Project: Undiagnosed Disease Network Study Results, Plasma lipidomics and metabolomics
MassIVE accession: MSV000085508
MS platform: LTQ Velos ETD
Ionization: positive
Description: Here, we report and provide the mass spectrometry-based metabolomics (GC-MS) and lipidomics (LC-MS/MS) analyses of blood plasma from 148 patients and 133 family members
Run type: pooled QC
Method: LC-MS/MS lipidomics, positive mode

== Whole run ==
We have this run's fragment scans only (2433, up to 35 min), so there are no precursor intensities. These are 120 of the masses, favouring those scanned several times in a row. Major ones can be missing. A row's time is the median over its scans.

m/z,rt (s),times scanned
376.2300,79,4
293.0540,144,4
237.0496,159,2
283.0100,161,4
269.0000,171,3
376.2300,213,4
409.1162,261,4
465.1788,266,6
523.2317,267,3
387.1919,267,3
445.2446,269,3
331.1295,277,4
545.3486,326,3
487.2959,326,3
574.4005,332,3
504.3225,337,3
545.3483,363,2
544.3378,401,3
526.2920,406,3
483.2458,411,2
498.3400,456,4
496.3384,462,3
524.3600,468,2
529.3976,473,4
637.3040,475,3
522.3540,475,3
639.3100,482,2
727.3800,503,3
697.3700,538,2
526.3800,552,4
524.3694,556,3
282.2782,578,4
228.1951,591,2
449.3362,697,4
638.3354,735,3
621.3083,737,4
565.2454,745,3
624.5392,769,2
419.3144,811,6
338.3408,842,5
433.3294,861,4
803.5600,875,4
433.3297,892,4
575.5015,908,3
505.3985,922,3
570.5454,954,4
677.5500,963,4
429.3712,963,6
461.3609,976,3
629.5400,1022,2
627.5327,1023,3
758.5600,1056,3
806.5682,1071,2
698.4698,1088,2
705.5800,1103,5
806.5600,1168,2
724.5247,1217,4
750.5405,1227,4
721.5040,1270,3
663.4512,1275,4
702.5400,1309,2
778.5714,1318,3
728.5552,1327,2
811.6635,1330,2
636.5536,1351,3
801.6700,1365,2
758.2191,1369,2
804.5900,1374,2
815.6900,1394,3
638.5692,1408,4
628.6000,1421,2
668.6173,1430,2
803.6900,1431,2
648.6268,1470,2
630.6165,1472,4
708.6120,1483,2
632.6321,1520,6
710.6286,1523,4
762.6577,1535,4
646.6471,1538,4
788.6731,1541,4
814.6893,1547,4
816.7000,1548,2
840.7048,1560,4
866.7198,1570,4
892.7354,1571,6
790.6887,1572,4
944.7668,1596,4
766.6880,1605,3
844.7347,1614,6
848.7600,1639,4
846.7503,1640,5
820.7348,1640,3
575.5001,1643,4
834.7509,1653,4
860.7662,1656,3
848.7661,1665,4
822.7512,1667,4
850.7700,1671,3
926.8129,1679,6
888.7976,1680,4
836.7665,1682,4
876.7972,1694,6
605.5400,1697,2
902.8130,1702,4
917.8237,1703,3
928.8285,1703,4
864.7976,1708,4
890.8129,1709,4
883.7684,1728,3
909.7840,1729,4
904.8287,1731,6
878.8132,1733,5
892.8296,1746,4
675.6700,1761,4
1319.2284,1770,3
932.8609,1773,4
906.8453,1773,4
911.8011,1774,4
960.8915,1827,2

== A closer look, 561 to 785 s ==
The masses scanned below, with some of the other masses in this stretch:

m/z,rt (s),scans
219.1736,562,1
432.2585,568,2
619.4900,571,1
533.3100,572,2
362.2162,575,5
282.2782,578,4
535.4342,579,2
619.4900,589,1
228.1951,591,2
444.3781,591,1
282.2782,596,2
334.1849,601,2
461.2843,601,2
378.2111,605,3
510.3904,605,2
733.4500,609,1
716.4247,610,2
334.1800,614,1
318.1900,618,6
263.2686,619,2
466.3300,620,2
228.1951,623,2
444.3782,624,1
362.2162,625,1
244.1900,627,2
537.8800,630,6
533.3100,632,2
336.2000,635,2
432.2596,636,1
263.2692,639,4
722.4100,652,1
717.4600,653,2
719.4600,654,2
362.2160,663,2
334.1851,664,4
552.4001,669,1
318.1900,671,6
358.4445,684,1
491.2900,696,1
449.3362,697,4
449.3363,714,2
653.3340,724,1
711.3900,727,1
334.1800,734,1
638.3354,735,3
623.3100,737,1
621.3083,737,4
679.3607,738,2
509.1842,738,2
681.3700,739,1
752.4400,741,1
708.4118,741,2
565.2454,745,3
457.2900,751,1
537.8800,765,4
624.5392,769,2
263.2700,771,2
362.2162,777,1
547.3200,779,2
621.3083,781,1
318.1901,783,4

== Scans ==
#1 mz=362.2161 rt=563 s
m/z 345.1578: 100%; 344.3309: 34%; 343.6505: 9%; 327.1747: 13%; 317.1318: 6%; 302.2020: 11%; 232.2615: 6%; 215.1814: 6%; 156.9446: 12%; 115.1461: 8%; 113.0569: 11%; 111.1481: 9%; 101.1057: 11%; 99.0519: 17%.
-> Ion formula C17H32NO7+; adduct and structure open. This scan alone may not settle the call.

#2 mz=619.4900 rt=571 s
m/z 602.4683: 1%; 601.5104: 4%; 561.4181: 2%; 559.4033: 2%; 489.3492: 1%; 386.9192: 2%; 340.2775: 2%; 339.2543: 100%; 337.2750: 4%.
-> Best ion formula, uncertain: C36H68NaO6+. This scan alone may not settle the call.

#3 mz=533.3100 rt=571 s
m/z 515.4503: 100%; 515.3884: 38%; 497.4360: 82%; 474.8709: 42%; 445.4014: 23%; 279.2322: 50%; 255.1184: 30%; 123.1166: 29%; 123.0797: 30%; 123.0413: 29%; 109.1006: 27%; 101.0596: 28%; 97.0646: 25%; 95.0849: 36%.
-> Best ion formula, uncertain: C30H45O8+. This scan alone may not settle the call.

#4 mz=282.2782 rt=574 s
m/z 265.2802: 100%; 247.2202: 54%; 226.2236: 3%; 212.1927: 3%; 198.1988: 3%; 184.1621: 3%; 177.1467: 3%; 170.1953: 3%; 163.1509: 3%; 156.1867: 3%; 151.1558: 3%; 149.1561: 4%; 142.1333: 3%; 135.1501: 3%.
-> Best ion formula, uncertain: C18H36NO+. Much of the strong signal is not assigned to this ion.

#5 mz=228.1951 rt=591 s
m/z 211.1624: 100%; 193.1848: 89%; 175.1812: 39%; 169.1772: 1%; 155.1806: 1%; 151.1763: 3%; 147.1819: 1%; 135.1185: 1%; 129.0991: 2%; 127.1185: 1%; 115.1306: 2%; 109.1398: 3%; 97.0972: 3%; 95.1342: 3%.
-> Best ion formula, uncertain: C13H26NO2+. This scan alone may not settle the call. Much of the strong signal is not assigned to this ion.

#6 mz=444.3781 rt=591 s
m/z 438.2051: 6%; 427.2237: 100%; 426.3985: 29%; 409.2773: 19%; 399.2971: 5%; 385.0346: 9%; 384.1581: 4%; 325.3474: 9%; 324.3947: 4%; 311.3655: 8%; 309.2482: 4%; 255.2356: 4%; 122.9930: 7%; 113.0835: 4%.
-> Best ion formula, uncertain: C24H50N3O4+. This scan alone may not settle the call. Much of the strong signal is not assigned to this ion.

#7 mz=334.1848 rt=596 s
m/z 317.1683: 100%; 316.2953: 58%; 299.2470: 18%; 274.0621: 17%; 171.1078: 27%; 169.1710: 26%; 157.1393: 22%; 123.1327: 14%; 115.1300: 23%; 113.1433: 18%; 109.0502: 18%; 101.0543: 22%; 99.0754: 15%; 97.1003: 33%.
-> Low-mass fragments fit 97.1003 C7H13+.

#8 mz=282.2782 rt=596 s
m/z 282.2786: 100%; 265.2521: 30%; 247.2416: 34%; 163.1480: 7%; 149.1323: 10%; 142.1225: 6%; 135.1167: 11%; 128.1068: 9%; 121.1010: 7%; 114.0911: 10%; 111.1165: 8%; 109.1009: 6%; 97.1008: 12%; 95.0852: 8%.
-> A weak lead: FA 18:1 amide, C18H35NO, [M+H]+.
Peaks: 282.2786 = C18H36NO+ (precursor) | 265.2521 = C18H33O+ loss of NH3 | 247.2416 = C18H31+ loss of H2O + NH3 | 149.1323 = C11H17+ | 142.1225 = C8H16NO+ | 135.1167 = C10H15+ | 128.1068 = C7H14NO+ | 121.1010 = C9H13+ | 114.0911 = C6H12NO+ | 111.1165 = C8H15+ | 109.1009 = C8H13+ | 97.1008 = C7H13+ | 95.0852 = C7H11+

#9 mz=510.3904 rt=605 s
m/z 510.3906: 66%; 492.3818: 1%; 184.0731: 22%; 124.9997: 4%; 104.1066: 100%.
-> Probably LPC O-18:0, C26H56NO6P, as [M+H]+.
Peaks: 510.3906 = C26H57NO6P+ (precursor) | 184.0731 = C5H15NO4P+ | 104.1066 = C5H14NO+

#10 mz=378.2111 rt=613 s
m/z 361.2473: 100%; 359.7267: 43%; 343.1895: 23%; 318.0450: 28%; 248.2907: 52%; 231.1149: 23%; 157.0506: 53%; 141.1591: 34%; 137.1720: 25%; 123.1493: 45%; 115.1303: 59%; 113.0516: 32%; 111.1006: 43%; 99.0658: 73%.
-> Low-mass fragments fit 157.0506 C8H5N4+, 99.0658 C3H7N4+.

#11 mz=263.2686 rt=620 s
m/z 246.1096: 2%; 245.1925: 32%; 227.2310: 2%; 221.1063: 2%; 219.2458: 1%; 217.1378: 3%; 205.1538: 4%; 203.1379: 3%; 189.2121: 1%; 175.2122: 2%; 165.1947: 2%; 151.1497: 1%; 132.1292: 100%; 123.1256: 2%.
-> Best ion formula, uncertain: C14H35N2O2+. This scan alone may not settle the call. Much of the strong signal is not assigned to this ion.

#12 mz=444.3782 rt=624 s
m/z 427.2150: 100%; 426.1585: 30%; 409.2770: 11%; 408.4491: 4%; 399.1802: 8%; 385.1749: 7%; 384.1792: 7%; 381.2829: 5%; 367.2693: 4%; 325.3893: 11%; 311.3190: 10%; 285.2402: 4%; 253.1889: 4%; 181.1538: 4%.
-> Reads as siloxane background ion. This scan alone may not settle the call.

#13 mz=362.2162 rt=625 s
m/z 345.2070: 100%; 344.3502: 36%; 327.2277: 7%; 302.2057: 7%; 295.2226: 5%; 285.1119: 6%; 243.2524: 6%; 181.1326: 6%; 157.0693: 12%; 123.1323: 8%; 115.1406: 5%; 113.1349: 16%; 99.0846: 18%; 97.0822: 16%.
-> Ion formula C17H32NO7+; adduct and structure open. This scan alone may not settle the call.

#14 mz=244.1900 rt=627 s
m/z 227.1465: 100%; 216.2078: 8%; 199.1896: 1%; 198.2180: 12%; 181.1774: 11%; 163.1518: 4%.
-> Ion formula C13H26NO3+; adduct and structure open. This scan alone may not settle the call. Much of the strong signal is not assigned to this ion.

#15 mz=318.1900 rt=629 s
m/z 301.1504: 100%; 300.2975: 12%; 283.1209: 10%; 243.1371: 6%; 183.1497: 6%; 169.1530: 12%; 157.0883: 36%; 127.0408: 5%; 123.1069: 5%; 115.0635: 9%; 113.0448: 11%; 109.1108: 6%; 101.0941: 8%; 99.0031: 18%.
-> Ion formula C15H28NO6+; adduct and structure open. This scan alone may not settle the call.

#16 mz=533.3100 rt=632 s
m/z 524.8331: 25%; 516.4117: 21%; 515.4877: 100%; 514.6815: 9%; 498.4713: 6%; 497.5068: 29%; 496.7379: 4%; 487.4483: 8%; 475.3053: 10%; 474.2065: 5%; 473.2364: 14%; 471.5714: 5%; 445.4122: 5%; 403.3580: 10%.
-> Best ion formula, uncertain: C30H45O8+. This scan alone may not settle the call. Much of the strong signal is not assigned to this ion.

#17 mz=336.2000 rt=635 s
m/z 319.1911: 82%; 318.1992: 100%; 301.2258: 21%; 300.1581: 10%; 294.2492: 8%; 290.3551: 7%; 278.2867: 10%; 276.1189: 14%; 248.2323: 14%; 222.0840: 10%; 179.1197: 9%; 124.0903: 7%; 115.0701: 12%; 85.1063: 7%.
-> Best ion formula, uncertain: C15H30NO7+. Another ion of the same compound would help confirm this.

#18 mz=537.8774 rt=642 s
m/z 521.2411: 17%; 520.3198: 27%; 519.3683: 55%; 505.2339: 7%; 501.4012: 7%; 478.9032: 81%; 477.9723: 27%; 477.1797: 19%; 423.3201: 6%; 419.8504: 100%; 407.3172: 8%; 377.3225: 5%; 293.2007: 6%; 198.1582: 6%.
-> Reads as inorganic or metal-containing ion. This scan alone may not settle the call.

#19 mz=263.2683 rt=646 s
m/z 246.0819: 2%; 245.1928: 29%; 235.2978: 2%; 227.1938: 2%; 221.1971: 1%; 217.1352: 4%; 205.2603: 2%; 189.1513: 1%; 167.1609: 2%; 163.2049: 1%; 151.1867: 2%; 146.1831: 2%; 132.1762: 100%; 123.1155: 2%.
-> Best ion formula, uncertain: C14H35N2O2+. This scan alone may not settle the call. Much of the strong signal is not assigned to this ion.

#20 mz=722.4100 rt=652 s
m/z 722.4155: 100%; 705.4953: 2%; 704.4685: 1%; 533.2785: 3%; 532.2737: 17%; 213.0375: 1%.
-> Best ion formula, uncertain: C42H57N3NaO6+. This scan alone may not settle the call.

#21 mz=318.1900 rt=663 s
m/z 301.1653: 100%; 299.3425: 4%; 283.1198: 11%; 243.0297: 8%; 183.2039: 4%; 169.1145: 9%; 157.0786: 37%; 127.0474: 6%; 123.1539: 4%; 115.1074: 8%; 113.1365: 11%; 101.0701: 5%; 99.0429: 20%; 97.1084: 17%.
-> Best ion formula, uncertain: C15H28NO6+. This scan alone may not settle the call.

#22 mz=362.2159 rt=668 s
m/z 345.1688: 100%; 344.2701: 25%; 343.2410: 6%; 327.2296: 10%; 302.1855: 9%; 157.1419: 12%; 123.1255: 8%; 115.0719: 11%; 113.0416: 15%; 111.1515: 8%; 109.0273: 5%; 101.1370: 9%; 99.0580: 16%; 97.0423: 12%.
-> Ion formula C17H32NO7+; adduct and structure open. This scan alone may not settle the call.

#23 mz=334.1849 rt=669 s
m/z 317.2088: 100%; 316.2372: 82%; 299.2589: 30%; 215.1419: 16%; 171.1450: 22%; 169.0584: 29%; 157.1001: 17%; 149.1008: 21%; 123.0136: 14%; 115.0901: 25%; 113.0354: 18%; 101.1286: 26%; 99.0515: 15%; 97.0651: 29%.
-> Low-mass fragments fit 97.0651 C6H9O+.

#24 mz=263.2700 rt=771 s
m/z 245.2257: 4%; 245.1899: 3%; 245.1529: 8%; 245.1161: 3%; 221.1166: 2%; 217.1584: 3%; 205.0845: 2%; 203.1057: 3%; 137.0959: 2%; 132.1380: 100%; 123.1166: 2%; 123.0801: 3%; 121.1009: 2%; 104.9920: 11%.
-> Best ion formula, uncertain: C14H35N2O2+.
Peaks: 132.1380 = C7H18NO+

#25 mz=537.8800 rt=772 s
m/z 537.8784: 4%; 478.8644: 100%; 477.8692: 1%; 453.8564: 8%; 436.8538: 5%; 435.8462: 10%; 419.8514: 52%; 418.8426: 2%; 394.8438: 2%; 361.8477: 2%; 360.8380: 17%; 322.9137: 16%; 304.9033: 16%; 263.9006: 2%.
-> Reads as inorganic or metal-containing ion.

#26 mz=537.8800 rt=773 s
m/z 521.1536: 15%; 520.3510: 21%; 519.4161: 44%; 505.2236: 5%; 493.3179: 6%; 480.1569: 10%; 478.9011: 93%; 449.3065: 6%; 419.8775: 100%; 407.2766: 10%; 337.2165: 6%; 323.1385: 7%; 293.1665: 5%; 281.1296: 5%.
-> Reads as inorganic or metal-containing ion. This scan alone may not settle the call.

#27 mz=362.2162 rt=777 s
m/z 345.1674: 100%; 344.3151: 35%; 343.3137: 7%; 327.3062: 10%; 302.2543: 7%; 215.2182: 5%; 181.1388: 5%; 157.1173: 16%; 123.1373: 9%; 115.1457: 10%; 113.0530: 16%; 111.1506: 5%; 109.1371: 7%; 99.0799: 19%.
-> Ion formula C17H32NO7+; adduct and structure open. This scan alone may not settle the call.

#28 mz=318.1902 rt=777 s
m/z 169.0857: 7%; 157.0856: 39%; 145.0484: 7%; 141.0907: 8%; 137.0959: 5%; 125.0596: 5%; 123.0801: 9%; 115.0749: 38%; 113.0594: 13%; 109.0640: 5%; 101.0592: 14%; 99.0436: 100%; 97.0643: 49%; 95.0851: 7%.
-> C15H28NO6+; most likely C15H24O6 as [M+NH4]+. No structure assigned.
Peaks: 169.0857 = C9H13O3+ | 157.0856 = C8H13O3+ | 145.0484 = C6H9O4+ | 141.0907 = C8H13O2+ | 137.0959 = C9H13O+ | 125.0596 = C7H9O2+ | 123.0801 = C8H11O+ | 115.0749 = C6H11O2+ | 113.0594 = C6H9O2+ | 109.0640 = C7H9O+ | 101.0592 = C5H9O2+ | 99.0436 = C5H7O2+ | 97.0643 = C6H9O+ | 95.0851 = C7H11+
Possible structures for C15H24O6 [M+NH4]+ (probability): CC=COC1C(C2COC(C)(C)O2)OC2OC(C)(C)OC21 11% | none of these 89%

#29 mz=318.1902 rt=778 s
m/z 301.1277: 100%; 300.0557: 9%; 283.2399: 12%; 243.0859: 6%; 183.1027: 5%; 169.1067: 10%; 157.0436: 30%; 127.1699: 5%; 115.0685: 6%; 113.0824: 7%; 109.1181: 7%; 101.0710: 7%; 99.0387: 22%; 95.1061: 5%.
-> Ion formula C15H28NO6+; adduct and structure open. This scan alone may not settle the call. Much of the strong signal is not assigned to this ion.

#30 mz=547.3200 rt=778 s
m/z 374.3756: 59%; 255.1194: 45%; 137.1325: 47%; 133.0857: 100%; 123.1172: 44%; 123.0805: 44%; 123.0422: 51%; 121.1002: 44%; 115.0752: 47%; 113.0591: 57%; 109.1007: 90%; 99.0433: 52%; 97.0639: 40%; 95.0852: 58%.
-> Low-mass fragments fit 137.1325 C10H17+, 133.0857 C6H13O3+, 123.0805 C8H11O+, 121.1002 C9H13+, 115.0752 C6H11O2+, 113.0591 C6H9O2+, 109.1007 C8H13+, 95.0852 C7H11+.

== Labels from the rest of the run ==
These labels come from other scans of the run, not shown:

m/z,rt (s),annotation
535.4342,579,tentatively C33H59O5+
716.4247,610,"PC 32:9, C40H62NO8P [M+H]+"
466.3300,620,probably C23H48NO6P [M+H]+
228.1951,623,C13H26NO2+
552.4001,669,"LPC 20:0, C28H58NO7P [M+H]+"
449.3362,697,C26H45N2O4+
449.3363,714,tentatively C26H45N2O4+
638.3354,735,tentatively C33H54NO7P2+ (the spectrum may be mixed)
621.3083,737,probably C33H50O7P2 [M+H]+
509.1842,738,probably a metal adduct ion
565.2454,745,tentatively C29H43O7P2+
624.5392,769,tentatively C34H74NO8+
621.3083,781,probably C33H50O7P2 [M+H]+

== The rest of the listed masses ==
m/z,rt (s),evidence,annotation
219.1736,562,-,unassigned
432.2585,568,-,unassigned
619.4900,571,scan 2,tentatively C36H68NaO6+
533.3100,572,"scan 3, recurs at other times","tentatively C30H45O8+ (perhaps background, or a peak's tail)"
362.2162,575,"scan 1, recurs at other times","probably C17H32NO7+ (perhaps background, or a peak's tail)"
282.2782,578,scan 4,tentatively C18H36NO+ (the spectrum may be mixed)
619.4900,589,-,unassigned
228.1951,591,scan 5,tentatively C13H26NO2+ (the spectrum may be mixed)
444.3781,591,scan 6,tentatively C24H50N3O4+ (the spectrum may be mixed)
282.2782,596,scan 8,"tentatively FA 18:1 amide, C18H35NO [M+H]+, usually a lab contaminant"
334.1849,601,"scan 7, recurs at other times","unassigned (perhaps background, or a peak's tail)"
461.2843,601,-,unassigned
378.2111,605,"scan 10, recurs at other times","unassigned (perhaps background, or a peak's tail)"
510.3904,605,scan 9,"likely LPC O-18:0, C26H56NO6P [M+H]+"
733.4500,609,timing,probably [M+NH4]+ of the molecule that gives 716.4247 (PC 32:9)
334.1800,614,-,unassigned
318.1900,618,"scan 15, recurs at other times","probably C15H28NO6+ (perhaps background, or a peak's tail)"
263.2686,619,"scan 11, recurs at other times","tentatively C14H35N2O2+ (the spectrum may be mixed) (perhaps background, or a peak's tail)"
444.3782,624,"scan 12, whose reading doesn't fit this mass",unassigned
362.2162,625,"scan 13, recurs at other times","probably C17H32NO7+ (perhaps background, or a peak's tail)"
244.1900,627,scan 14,probably C13H26NO3+ (the spectrum may be mixed)
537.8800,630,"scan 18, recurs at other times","probably an inorganic or metal-containing ion (perhaps background, or a peak's tail)"
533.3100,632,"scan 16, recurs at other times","tentatively C30H45O8+ (the spectrum may be mixed) (perhaps background, or a peak's tail)"
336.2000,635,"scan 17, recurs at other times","tentatively C15H30NO7+ (perhaps background, or a peak's tail)"
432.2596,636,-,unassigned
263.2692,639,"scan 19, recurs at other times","tentatively C14H35N2O2+ (the spectrum may be mixed) (perhaps background, or a peak's tail)"
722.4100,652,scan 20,tentatively C42H57N3NaO6+
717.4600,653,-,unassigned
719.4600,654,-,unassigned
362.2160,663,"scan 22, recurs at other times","probably C17H32NO7+ (perhaps background, or a peak's tail)"
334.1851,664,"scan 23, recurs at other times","unassigned (perhaps background, or a peak's tail)"
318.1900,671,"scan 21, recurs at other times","tentatively C15H28NO6+ (perhaps background, or a peak's tail)"
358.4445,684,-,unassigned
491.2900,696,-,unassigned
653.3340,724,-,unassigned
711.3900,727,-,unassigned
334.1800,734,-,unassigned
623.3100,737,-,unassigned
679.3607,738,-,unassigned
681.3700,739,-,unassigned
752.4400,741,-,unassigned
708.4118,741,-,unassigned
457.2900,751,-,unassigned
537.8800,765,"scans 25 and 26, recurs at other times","probably an inorganic or metal-containing ion (perhaps background, or a peak's tail)"
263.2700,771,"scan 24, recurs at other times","tentatively C14H35N2O2+ (perhaps background, or a peak's tail)"
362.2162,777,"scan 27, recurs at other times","probably C17H32NO7+ (perhaps background, or a peak's tail)"
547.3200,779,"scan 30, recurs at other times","unassigned (perhaps background, or a peak's tail)"
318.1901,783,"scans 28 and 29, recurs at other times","probably C15H24O6 [M+NH4]+ (perhaps background, or a peak's tail)"

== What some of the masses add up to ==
- At 610 s, 2 masses probably come from one molecule, PC 32:9 (C40H62NO8P): 716.4247 [M+H]+ and 733.4500 [M+NH4]+.